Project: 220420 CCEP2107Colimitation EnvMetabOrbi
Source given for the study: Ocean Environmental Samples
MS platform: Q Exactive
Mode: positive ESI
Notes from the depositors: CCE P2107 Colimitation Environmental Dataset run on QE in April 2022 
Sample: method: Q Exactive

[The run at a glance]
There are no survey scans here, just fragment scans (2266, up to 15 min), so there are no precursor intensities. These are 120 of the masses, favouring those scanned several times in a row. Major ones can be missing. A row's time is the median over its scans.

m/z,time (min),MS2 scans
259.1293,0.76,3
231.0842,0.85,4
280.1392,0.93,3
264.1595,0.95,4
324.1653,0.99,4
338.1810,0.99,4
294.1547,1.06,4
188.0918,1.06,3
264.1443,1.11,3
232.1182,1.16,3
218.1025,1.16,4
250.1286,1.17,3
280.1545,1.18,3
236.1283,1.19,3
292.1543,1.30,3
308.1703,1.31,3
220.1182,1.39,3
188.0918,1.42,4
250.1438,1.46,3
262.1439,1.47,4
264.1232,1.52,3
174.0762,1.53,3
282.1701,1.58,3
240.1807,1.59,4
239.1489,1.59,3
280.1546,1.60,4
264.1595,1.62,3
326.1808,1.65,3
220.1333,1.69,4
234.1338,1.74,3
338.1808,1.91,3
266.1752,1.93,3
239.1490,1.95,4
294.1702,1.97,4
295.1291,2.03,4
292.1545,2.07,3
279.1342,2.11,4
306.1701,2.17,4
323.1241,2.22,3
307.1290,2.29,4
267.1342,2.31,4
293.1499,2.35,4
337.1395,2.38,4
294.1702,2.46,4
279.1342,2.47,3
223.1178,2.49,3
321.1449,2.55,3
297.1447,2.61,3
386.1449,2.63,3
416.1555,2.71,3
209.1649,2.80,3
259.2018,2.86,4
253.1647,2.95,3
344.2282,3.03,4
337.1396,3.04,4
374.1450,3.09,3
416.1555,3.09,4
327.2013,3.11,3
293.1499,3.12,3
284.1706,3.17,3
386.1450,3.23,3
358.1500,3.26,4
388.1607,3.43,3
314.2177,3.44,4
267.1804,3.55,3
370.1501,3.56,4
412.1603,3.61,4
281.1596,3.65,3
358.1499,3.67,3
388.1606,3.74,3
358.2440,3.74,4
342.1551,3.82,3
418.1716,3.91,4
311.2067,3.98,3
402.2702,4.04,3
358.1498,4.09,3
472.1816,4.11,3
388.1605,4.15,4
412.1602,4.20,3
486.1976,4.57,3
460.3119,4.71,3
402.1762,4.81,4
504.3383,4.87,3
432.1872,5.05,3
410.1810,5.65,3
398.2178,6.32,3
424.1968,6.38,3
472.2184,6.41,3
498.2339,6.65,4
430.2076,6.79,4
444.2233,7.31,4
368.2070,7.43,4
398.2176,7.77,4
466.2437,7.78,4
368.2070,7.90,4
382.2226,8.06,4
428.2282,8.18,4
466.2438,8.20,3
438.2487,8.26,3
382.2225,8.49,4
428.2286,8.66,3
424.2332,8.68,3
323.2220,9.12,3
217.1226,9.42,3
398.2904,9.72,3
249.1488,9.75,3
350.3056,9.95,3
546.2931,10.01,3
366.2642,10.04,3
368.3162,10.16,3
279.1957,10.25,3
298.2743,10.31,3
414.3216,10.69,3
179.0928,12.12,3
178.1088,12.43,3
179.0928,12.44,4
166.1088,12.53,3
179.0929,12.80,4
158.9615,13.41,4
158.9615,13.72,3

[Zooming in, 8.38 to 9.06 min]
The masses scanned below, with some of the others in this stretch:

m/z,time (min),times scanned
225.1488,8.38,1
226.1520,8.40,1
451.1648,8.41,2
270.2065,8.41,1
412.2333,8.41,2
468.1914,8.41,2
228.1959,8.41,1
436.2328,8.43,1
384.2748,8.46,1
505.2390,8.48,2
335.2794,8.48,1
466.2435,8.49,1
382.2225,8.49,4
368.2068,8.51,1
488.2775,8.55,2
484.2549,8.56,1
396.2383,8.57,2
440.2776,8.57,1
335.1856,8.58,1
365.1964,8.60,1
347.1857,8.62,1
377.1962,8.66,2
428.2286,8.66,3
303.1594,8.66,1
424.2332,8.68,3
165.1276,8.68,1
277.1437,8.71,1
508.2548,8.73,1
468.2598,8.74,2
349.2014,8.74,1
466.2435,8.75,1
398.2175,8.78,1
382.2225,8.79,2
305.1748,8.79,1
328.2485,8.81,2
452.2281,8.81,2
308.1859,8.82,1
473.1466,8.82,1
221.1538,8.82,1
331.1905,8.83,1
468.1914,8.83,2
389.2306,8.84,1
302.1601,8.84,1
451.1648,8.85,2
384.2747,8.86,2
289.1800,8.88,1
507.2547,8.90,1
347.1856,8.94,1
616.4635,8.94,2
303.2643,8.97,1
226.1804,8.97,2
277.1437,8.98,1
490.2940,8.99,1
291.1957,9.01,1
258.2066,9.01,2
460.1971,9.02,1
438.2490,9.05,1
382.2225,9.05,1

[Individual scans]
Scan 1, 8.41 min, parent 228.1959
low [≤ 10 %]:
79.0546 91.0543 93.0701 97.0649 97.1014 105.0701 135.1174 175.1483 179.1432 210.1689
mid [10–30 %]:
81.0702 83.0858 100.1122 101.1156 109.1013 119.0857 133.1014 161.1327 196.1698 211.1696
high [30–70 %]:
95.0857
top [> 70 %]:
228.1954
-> C13H26NO2+; most likely C13H25NO2 as [M+H]+. No structure assigned.
Fragment ions:
  79.0546 C6H7+
  81.0702 C6H9+
  83.0858 C6H11+
  91.0543 C7H7+
  93.0701 C7H9+
  95.0857 C7H11+
  97.0649 C6H9O+
  97.1014 C7H13+
  100.1122 C6H14N+
  105.0701 C8H9+
  109.1013 C8H13+
  119.0857 C9H11+
  133.1014 C10H13+
  135.1174 C10H15+
  161.1327 C12H17+
  175.1483 C13H19+
  179.1432 C12H19O+
  196.1698 C12H22NO+
  211.1696 C13H23O2+
  228.1954 C13H26NO2+ precursor

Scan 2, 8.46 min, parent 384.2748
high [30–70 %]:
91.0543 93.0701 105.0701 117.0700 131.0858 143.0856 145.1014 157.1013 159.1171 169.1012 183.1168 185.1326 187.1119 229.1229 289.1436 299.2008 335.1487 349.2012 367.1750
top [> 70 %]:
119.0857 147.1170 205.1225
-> C21H38NO5+; most likely C21H34O5 as [M+NH4]+. No structure assigned.
Fragment ions:
  91.0543 C7H7+
  93.0701 C7H9+
  105.0701 C8H9+
  117.0700 C9H9+
  119.0857 C9H11+
  131.0858 C10H11+
  143.0856 C11H11+
  145.1014 C11H13+
  147.1170 C11H15+
  157.1013 C12H13+
  159.1171 C12H15+
  169.1012 C13H13+
  183.1168 C14H15+
  185.1326 C14H17+
  187.1119 C13H15O+
  205.1225 C13H17O2+
  299.2008 C20H27O2+

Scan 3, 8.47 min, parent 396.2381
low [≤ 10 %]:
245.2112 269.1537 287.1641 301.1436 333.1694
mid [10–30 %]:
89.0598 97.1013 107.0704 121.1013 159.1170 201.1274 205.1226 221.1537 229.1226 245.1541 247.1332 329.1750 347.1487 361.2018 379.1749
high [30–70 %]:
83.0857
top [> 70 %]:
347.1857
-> C21H34NO6+; most likely C21H30O6 as [M+NH4]+. No structure assigned.
Fragment ions:
  83.0857 C6H11+
  97.1013 C7H13+
  107.0704 C4H11O3+
  121.1013 C9H13+
  159.1170 C12H15+
  201.1274 C14H17O+
  205.1226 C13H17O2+
  221.1537 C14H21O2+
  245.1541 C16H21O2+
  245.2112 C14H29O3+
  247.1332 C15H19O3+
  269.1537 C18H21O2+
  287.1641 C18H23O3+
  301.1436 C18H21O4+
  329.1750 C20H25O4+
  333.1694 C19H25O5+
  347.1857 C20H27O5+
  361.2018 C21H29O5+

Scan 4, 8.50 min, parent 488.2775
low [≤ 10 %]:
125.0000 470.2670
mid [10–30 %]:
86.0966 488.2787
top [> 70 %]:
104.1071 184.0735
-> lysophosphatidylcholine; LPC 16:4; C24H42NO7P; [M+H]+. Double-bond position and branching are not determined.
Fragment ions:
  86.0966 C5H12N+
  104.1071 C5H14NO+
  125.0000 C2H6O4P+
  184.0735 C5H15NO4P+
  470.2670 C24H41NO6P+
  488.2787 C24H43NO7P+ precursor

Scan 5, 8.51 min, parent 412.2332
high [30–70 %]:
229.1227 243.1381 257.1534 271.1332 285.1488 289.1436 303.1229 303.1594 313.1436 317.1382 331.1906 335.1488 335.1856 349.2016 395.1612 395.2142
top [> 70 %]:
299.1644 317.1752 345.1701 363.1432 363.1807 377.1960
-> C21H34NO7+; most likely C21H30O7 as [M+NH4]+. No structure assigned.
Fragment ions:
  285.1488 C18H21O3+
  299.1644 C19H23O3+
  303.1594 C18H23O4+
  313.1436 C19H21O4+
  317.1382 C18H21O5+
  317.1752 C19H25O4+
  331.1906 C20H27O4+
  335.1488 C18H23O6+
  335.1856 C19H27O5+
  345.1701 C20H25O5+
  349.2016 C20H29O5+
  363.1807 C20H27O6+
  377.1960 C21H29O6+

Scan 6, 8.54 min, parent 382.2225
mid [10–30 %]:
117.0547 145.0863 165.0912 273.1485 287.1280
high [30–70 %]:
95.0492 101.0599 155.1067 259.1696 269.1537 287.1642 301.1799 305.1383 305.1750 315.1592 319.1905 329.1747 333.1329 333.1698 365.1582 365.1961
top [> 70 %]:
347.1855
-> C20H32NO6+; most likely C20H28O6 as [M+NH4]+. No structure assigned.
Fragment ions:
  95.0492 C6H7O+
  101.0599 C5H9O2+
  117.0547 C5H9O3+
  145.0863 C7H13O3+
  155.1067 C9H15O2+
  165.0912 C10H13O2+
  259.1696 C17H23O2+
  269.1537 C18H21O2+
  273.1485 C17H21O3+
  287.1280 C17H19O4+
  287.1642 C18H23O3+
  301.1799 C19H25O3+
  305.1383 C17H21O5+
  305.1750 C18H25O4+
  315.1592 C19H23O4+
  319.1905 C19H27O4+
  329.1747 C20H25O4+
  333.1698 C19H25O5+
  347.1855 C20H27O5+
  365.1961 C20H29O6+

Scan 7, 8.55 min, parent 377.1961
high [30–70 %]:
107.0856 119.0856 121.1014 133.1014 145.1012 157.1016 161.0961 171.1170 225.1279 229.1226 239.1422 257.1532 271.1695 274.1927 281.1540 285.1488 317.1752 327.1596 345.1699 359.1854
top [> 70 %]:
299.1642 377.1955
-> Composition C21H29O6+; not identified further. Class: Prenol lipids.
Fragment ions:
  107.0856 C8H11+
  119.0856 C9H11+
  121.1014 C9H13+
  133.1014 C10H13+
  145.1012 C11H13+
  157.1016 C12H13+
  161.0961 C11H13O+
  171.1170 C13H15+
  225.1279 C16H17O+
  229.1226 C15H17O2+
  257.1532 C17H21O2+
  271.1695 C18H23O2+
  274.1927 C18H26O2+•
  281.1540 C19H21O2+
  285.1488 C18H21O3+
  299.1642 C19H23O3+
  317.1752 C19H25O4+
  327.1596 C20H23O4+
  345.1699 C20H25O5+
  359.1854 C21H27O5+
  377.1955 C21H29O6+ precursor

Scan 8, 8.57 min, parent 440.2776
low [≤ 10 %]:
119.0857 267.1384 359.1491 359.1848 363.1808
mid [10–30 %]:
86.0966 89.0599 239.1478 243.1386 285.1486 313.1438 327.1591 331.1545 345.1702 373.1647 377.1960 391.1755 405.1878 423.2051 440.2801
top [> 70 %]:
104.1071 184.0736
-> Lipid: LPC 12:0 (C20H42NO7P, [M+H]+).
Fragment ions:
  86.0966 C5H12N+
  89.0599 C4H9O2+
  104.1071 C5H14NO+
  119.0857 C9H11+
  184.0736 C5H15NO4P+
  440.2801 C20H43NO7P+ precursor

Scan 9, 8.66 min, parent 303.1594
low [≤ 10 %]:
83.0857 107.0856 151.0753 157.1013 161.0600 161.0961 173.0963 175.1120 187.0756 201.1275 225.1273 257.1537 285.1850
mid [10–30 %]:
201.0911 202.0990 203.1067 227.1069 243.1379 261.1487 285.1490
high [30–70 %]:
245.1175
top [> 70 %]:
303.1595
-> Composition C18H23O4+; not identified further.
Fragment ions:
  83.0857 C6H11+
  107.0856 C8H11+
  151.0753 C9H11O2+
  157.1013 C12H13+
  161.0600 C10H9O2+
  161.0961 C11H13O+
  173.0963 C12H13O+
  175.1120 C12H15O+
  187.0756 C12H11O2+
  201.0911 C13H13O2+
  201.1275 C14H17O+
  202.0990 C13H14O2+•
  203.1067 C13H15O2+
  225.1273 C16H17O+
  227.1069 C15H15O2+
  243.1379 C16H19O2+
  245.1175 C15H17O3+
  257.1537 C17H21O2+
  261.1487 C16H21O3+
  285.1490 C18H21O3+
  303.1595 C18H23O4+ precursor

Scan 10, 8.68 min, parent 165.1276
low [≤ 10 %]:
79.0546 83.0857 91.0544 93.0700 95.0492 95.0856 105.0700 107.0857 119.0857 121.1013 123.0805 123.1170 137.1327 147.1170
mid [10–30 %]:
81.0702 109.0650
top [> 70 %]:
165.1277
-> Composition C11H17O+; not identified further.
Fragment ions:
  79.0546 C6H7+
  81.0702 C6H9+
  83.0857 C6H11+
  91.0544 C7H7+
  93.0700 C7H9+
  95.0492 C6H7O+
  95.0856 C7H11+
  105.0700 C8H9+
  107.0857 C8H11+
  109.0650 C7H9O+
  119.0857 C9H11+
  121.1013 C9H13+
  123.0805 C8H11O+
  123.1170 C9H15+
  137.1327 C10H17+
  147.1170 C11H15+
  165.1277 C11H17O+ precursor

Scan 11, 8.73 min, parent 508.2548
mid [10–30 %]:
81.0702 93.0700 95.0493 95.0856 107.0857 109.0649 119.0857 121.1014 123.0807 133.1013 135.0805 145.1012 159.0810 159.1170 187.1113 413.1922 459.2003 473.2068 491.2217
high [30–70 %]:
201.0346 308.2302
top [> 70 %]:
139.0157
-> Best ion formula, uncertain: C26H38NO9+. This ion alone may not settle the call.
Fragment ions:
  81.0702 C6H9+
  93.0700 C7H9+
  95.0493 C6H7O+
  95.0856 C7H11+
  107.0857 C8H11+
  109.0649 C7H9O+
  119.0857 C9H11+
  121.1014 C9H13+
  123.0807 C8H11O+
  133.1013 C10H13+
  135.0805 C9H11O+
  145.1012 C11H13+
  159.0810 C11H11O+
  159.1170 C12H15+
  187.1113 C13H15O+

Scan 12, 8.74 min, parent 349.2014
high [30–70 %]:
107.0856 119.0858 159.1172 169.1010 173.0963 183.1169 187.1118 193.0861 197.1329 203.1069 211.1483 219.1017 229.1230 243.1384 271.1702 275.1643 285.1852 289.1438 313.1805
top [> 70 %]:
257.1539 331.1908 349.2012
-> Composition C20H29O5+; not identified further.
Fragment ions:
  107.0856 C8H11+
  119.0858 C9H11+
  159.1172 C12H15+
  169.1010 C13H13+
  173.0963 C12H13O+
  183.1169 C14H15+
  187.1118 C13H15O+
  193.0861 C11H13O3+
  197.1329 C15H17+
  203.1069 C13H15O2+
  211.1483 C16H19+
  219.1017 C13H15O3+
  229.1230 C15H17O2+
  243.1384 C16H19O2+
  257.1539 C17H21O2+
  271.1702 C18H23O2+
  275.1643 C17H23O3+
  285.1852 C19H25O2+
  289.1438 C17H21O4+
  313.1805 C20H25O3+
  331.1908 C20H27O4+
  349.2012 C20H29O5+ precursor

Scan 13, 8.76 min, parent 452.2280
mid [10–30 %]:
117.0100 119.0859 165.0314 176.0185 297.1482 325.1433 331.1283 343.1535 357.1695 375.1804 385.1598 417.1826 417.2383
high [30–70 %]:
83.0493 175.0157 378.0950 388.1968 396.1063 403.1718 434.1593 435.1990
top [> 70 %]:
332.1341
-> Composition C23H34NO8+; not identified further. Class: Prenol lipids.
Fragment ions:
  83.0493 C5H7O+
  119.0859 C9H11+
  325.1433 C20H21O4+
  332.1341 C14H22NO8+
  343.1535 C20H23O5+
  357.1695 C21H25O5+
  375.1804 C21H27O6+
  388.1968 C18H30NO8+

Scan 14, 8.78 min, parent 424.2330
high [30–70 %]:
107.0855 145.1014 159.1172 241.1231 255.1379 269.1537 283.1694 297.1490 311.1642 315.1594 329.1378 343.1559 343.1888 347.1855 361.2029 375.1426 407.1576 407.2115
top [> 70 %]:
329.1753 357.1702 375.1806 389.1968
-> C22H34NO7+; most likely C22H30O7 as [M+NH4]+. No structure assigned.
Fragment ions:
  107.0855 C8H11+
  145.1014 C11H13+
  159.1172 C12H15+
  283.1694 C19H23O2+
  297.1490 C19H21O3+
  311.1642 C20H23O3+
  315.1594 C19H23O4+
  329.1378 C19H21O5+
  329.1753 C20H25O4+
  347.1855 C20H27O5+
  357.1702 C21H25O5+
  375.1806 C21H27O6+
  389.1968 C22H29O6+

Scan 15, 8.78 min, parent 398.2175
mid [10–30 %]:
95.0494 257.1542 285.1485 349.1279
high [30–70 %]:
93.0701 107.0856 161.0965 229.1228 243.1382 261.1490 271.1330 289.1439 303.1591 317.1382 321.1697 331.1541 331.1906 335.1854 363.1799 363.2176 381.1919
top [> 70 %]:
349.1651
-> C20H32NO7+; most likely C20H28O7 as [M+NH4]+. No structure assigned.
Fragment ions:
  93.0701 C7H9+
  95.0494 C6H7O+
  107.0856 C8H11+
  161.0965 C11H13O+
  257.1542 C17H21O2+
  261.1490 C16H21O3+
  271.1330 C17H19O3+
  285.1485 C18H21O3+
  289.1439 C17H21O4+
  303.1591 C18H23O4+
  317.1382 C18H21O5+
  321.1697 C18H25O5+
  331.1541 C19H23O5+
  335.1854 C19H27O5+
  349.1651 C19H25O6+
  363.1799 C20H27O6+
  381.1919 C20H29O7+

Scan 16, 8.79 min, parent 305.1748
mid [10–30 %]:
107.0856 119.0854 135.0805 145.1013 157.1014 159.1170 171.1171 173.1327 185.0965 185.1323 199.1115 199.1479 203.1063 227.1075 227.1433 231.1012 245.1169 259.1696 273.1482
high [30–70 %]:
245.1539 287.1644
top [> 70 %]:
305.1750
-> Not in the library, but it fragments like parthenolide (C=C1C(=O)OC2C1CCC(C)=CCCC1(C)OC21) offset by +56.0262 = +C3H4O. So [M+H]+ of C18H24O4. The link is tentative.
Fragment ions:
  107.0856 C8H11+
  119.0854 C9H11+
  135.0805 C9H11O+
  145.1013 C11H13+
  157.1014 C12H13+
  159.1170 C12H15+
  171.1171 C13H15+
  185.0965 C13H13O+
  185.1323 C14H17+
  199.1115 C14H15O+
  203.1063 C13H15O2+
  227.1075 C15H15O2+
  227.1433 C16H19O+
  231.1012 C14H15O3+
  245.1169 C15H17O3+
  245.1539 C16H21O2+
  259.1696 C17H23O2+
  287.1644 C18H23O3+
  305.1750 C18H25O4+ precursor

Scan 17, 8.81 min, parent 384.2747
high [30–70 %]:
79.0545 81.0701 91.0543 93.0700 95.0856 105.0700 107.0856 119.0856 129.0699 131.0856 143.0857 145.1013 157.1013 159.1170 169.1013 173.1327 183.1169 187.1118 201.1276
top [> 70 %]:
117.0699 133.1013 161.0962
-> Composition C21H38NO5+; not identified further.
Fragment ions:
  79.0545 C6H7+
  81.0701 C6H9+
  91.0543 C7H7+
  93.0700 C7H9+
  95.0856 C7H11+
  105.0700 C8H9+
  107.0856 C8H11+
  117.0699 C9H9+
  119.0856 C9H11+
  129.0699 C10H9+
  131.0856 C10H11+
  133.1013 C10H13+
  143.0857 C11H11+
  145.1013 C11H13+
  157.1013 C12H13+
  159.1170 C12H15+
  161.0962 C11H13O+
  169.1013 C13H13+
  173.1327 C13H17+
  183.1169 C14H15+
  187.1118 C13H15O+
  201.1276 C14H17O+

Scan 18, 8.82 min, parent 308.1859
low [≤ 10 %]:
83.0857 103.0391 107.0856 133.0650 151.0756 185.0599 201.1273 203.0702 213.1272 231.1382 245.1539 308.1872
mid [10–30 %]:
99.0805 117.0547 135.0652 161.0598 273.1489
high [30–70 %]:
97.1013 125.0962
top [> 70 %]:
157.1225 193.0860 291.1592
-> C17H26NO4+; most likely C17H22O4 as [M+NH4]+. No structure assigned.
Fragment ions:
  83.0857 C6H11+
  97.1013 C7H13+
  99.0805 C6H11O+
  103.0391 C4H7O3+
  107.0856 C8H11+
  117.0547 C5H9O3+
  125.0962 C8H13O+
  133.0650 C9H9O+
  135.0652 C5H11O4+
  151.0756 C9H11O2+
  157.1225 C9H17O2+
  161.0598 C10H9O2+
  193.0860 C11H13O3+
  201.1273 C14H17O+
  213.1272 C15H17O+
  231.1382 C15H19O2+
  245.1539 C16H21O2+
  273.1489 C17H21O3+
  291.1592 C17H23O4+
  308.1872 C17H26NO4+ precursor

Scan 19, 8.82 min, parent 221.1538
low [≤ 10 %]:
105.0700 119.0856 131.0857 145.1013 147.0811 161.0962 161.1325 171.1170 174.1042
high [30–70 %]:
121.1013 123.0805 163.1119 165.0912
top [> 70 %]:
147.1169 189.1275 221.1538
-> Composition C14H21O2+; not identified further.
Fragment ions:
  105.0700 C8H9+
  119.0856 C9H11+
  121.1013 C9H13+
  123.0805 C8H11O+
  131.0857 C10H11+
  145.1013 C11H13+
  147.1169 C11H15+
  161.1325 C12H17+
  163.1119 C11H15O+
  165.0912 C10H13O2+
  171.1170 C13H15+
  189.1275 C13H17O+
  221.1538 C14H21O2+ precursor

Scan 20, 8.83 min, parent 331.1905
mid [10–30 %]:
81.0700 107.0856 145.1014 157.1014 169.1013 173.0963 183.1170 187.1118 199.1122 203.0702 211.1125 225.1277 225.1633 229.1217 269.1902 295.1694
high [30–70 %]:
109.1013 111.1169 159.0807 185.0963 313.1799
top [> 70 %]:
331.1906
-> Composition C20H27O4+; not identified further.
Fragment ions:
  81.0700 C6H9+
  107.0856 C8H11+
  109.1013 C8H13+
  111.1169 C8H15+
  145.1014 C11H13+
  157.1014 C12H13+
  159.0807 C11H11O+
  169.1013 C13H13+
  173.0963 C12H13O+
  183.1170 C14H15+
  185.0963 C13H13O+
  187.1118 C13H15O+
  199.1122 C14H15O+
  203.0702 C12H11O3+
  211.1125 C15H15O+
  225.1277 C16H17O+
  225.1633 C17H21+
  229.1217 C15H17O2+
  269.1902 C19H25O+
  295.1694 C20H23O2+
  313.1799 C20H25O3+
  331.1906 C20H27O4+ precursor

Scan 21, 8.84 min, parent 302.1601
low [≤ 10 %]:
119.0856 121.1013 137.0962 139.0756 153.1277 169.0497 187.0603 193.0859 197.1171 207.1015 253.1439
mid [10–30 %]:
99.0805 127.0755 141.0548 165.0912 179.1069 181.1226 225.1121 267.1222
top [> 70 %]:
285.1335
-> C14H24NO6+; most likely C14H20O6 as [M+NH4]+. No structure assigned.
Fragment ions:
  99.0805 C6H11O+
  119.0856 C9H11+
  121.1013 C9H13+
  127.0755 C7H11O2+
  139.0756 C8H11O2+
  141.0548 C7H9O3+
  153.1277 C10H17O+
  165.0912 C10H13O2+
  169.0497 C8H9O4+
  179.1069 C11H15O2+
  181.1226 C11H17O2+
  187.0603 C8H11O5+
  193.0859 C11H13O3+
  197.1171 C11H17O3+
  225.1121 C12H17O4+
  267.1222 C14H19O5+
  285.1335 C14H21O6+

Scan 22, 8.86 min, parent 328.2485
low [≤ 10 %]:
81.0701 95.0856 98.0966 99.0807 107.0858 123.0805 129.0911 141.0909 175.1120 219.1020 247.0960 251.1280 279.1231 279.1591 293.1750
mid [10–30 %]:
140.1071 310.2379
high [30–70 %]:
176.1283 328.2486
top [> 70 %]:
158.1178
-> Level 3: C18H33NO4 | [M+H]+ | CC(C)CC1NC(=O)CCCCCCCC(C)OC(=O)CC1O or isomer.
Fragment ions:
  107.0858 C8H11+
  123.0805 C8H11O+
  140.1071 C8H14NO+
  158.1178 C8H16NO2+
  176.1283 C8H18NO3+
  310.2379 C18H32NO3+
  328.2486 C18H34NO4+ precursor

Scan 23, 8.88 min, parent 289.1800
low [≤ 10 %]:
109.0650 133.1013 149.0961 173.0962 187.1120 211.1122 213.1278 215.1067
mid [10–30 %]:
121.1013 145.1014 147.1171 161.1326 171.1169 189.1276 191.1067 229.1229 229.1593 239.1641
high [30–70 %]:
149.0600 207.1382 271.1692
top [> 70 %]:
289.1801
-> Composition C18H25O3+; not identified further.
Fragment ions:
  109.0650 C7H9O+
  121.1013 C9H13+
  133.1013 C10H13+
  145.1014 C11H13+
  147.1171 C11H15+
  149.0600 C9H9O2+
  149.0961 C10H13O+
  161.1326 C12H17+
  171.1169 C13H15+
  173.0962 C12H13O+
  187.1120 C13H15O+
  189.1276 C13H17O+
  191.1067 C12H15O2+
  207.1382 C13H19O2+
  211.1122 C15H15O+
  213.1278 C15H17O+
  215.1067 C14H15O2+
  229.1229 C15H17O2+
  229.1593 C16H21O+
  239.1641 C14H23O3+
  271.1692 C18H23O2+
  289.1801 C18H25O3+ precursor

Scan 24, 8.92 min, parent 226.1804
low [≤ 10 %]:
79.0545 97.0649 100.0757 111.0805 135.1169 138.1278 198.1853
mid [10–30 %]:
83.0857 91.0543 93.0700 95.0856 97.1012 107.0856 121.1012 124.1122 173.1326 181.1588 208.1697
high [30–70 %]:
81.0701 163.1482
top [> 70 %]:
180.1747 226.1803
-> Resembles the [M+H-H2O]+ spectrum of Brassylic acid (O=C(O)CCCCCCCCCCCC(=O)O, m/z 227.1642); the precursor differs by +HN -O. Ion formula C13H24NO2+. Probably O replaced by NH (such as acid to amide); the site is not known. Treat the relationship as a lead only.
Fragment ions:
  79.0545 C6H7+
  81.0701 C6H9+
  83.0857 C6H11+
  91.0543 C7H7+
  93.0700 C7H9+
  95.0856 C7H11+
  97.0649 C6H9O+
  97.1012 C7H13+
  100.0757 C5H10NO+
  107.0856 C8H11+
  111.0805 C7H11O+
  121.1012 C9H13+
  124.1122 C8H14N+
  135.1169 C10H15+
  138.1278 C9H16N+
  163.1482 C12H19+
  173.1326 C13H17+
  180.1747 C12H22N+
  181.1588 C12H21O+
  208.1697 C13H22NO+
  226.1803 C13H24NO2+ precursor

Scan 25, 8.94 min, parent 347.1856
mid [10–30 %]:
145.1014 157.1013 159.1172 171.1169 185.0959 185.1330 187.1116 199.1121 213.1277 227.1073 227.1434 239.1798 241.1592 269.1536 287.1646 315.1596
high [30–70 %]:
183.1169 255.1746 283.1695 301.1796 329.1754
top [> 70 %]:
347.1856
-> Composition C20H27O5+; not identified further.
Fragment ions:
  145.1014 C11H13+
  157.1013 C12H13+
  159.1172 C12H15+
  171.1169 C13H15+
  183.1169 C14H15+
  185.0959 C13H13O+
  185.1330 C14H17+
  187.1116 C13H15O+
  199.1121 C14H15O+
  213.1277 C15H17O+
  227.1073 C15H15O2+
  227.1434 C16H19O+
  239.1798 C18H23+
  241.1592 C17H21O+
  255.1746 C18H23O+
  269.1536 C18H21O2+
  283.1695 C19H23O2+
  287.1646 C18H23O3+
  301.1796 C19H25O3+
  315.1596 C19H23O4+
  329.1754 C20H25O4+
  347.1856 C20H27O5+ precursor

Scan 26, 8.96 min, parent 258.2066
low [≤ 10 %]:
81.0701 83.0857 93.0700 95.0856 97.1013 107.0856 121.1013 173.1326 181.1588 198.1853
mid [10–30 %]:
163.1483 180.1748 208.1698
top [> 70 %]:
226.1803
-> Composition C14H28NO3+; not identified further. Class: Fatty Acyls.
Fragment ions:
  81.0701 C6H9+
  83.0857 C6H11+
  95.0856 C7H11+
  97.1013 C7H13+
  107.0856 C8H11+
  121.1013 C9H13+
  163.1483 C12H19+
  173.1326 C13H17+
  180.1748 C12H22N+
  181.1588 C12H21O+
  208.1698 C13H22NO+
  226.1803 C13H24NO2+

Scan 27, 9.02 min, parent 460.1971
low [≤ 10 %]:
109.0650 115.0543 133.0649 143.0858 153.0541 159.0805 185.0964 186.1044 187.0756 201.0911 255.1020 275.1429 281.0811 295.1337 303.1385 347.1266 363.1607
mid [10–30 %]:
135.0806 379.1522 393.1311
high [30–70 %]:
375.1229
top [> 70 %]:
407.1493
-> C24H30NO8+; most likely C24H26O8 as [M+NH4]+. No structure assigned.
Fragment ions:
  115.0543 C9H7+
  135.0806 C9H11O+
  185.0964 C13H13O+
  187.0756 C12H11O2+
  201.0911 C13H13O2+
  255.1020 C16H15O3+
  275.1429 C20H19O+
  281.0811 C17H13O4+
  295.1337 C19H19O3+
  303.1385 C21H19O2+
  375.1229 C23H19O5+
  407.1493 C24H23O6+

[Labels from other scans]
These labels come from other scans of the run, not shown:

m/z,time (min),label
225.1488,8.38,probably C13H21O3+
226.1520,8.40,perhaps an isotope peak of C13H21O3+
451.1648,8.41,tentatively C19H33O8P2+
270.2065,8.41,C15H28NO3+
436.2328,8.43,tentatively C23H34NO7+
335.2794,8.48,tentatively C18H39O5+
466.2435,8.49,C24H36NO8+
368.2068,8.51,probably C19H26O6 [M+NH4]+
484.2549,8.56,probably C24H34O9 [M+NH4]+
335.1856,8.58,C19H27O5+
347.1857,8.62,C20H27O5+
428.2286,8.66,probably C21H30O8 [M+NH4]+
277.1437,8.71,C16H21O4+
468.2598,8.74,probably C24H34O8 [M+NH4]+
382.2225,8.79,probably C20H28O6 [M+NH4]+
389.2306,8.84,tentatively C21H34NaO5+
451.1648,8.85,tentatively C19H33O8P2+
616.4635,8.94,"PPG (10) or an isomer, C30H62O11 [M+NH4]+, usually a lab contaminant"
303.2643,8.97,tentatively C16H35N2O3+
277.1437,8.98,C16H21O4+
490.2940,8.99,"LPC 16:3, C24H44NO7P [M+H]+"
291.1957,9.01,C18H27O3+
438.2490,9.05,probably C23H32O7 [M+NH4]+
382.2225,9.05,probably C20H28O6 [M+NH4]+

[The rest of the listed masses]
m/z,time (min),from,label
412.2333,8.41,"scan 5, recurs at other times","probably C21H30O7 [M+NH4]+ (perhaps background, or a peak's tail)"
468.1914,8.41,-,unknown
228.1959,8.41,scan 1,probably C13H25NO2 [M+H]+
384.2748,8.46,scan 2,probably C21H34O5 [M+NH4]+
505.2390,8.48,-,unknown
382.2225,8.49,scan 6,probably C20H28O6 [M+NH4]+
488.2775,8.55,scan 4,"LPC 16:4, C24H42NO7P [M+H]+"
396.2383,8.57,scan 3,probably C21H30O6 [M+NH4]+
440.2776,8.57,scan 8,"LPC 12:0, C20H42NO7P [M+H]+"
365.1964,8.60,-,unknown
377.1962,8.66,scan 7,C21H29O6+
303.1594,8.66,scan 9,C18H23O4+
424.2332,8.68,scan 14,probably C22H30O7 [M+NH4]+
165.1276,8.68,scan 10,C11H17O+
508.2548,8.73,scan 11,tentatively C26H38NO9+
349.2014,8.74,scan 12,C20H29O5+
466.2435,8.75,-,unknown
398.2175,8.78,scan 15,probably C20H28O7 [M+NH4]+
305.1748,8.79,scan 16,probably C18H24O4 [M+H]+
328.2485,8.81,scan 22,"tentatively CC(C)CC1NC(=O)CCCCCCCC(C)OC(=O)CC1O or an isomer, C18H33NO4 [M+H]+"
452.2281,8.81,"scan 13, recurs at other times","C23H34NO8+ (perhaps background, or a peak's tail)"
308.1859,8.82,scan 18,probably C17H22O4 [M+NH4]+
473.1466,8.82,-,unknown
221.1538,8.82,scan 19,C14H21O2+
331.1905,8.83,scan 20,C20H27O4+
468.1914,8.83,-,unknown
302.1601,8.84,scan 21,probably C14H20O6 [M+NH4]+
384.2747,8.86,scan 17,C21H38NO5+
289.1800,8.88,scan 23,C18H25O3+
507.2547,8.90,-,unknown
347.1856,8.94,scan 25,C20H27O5+
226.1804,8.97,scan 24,C13H24NO2+
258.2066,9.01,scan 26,C14H28NO3+
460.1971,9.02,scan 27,probably C24H26O8 [M+NH4]+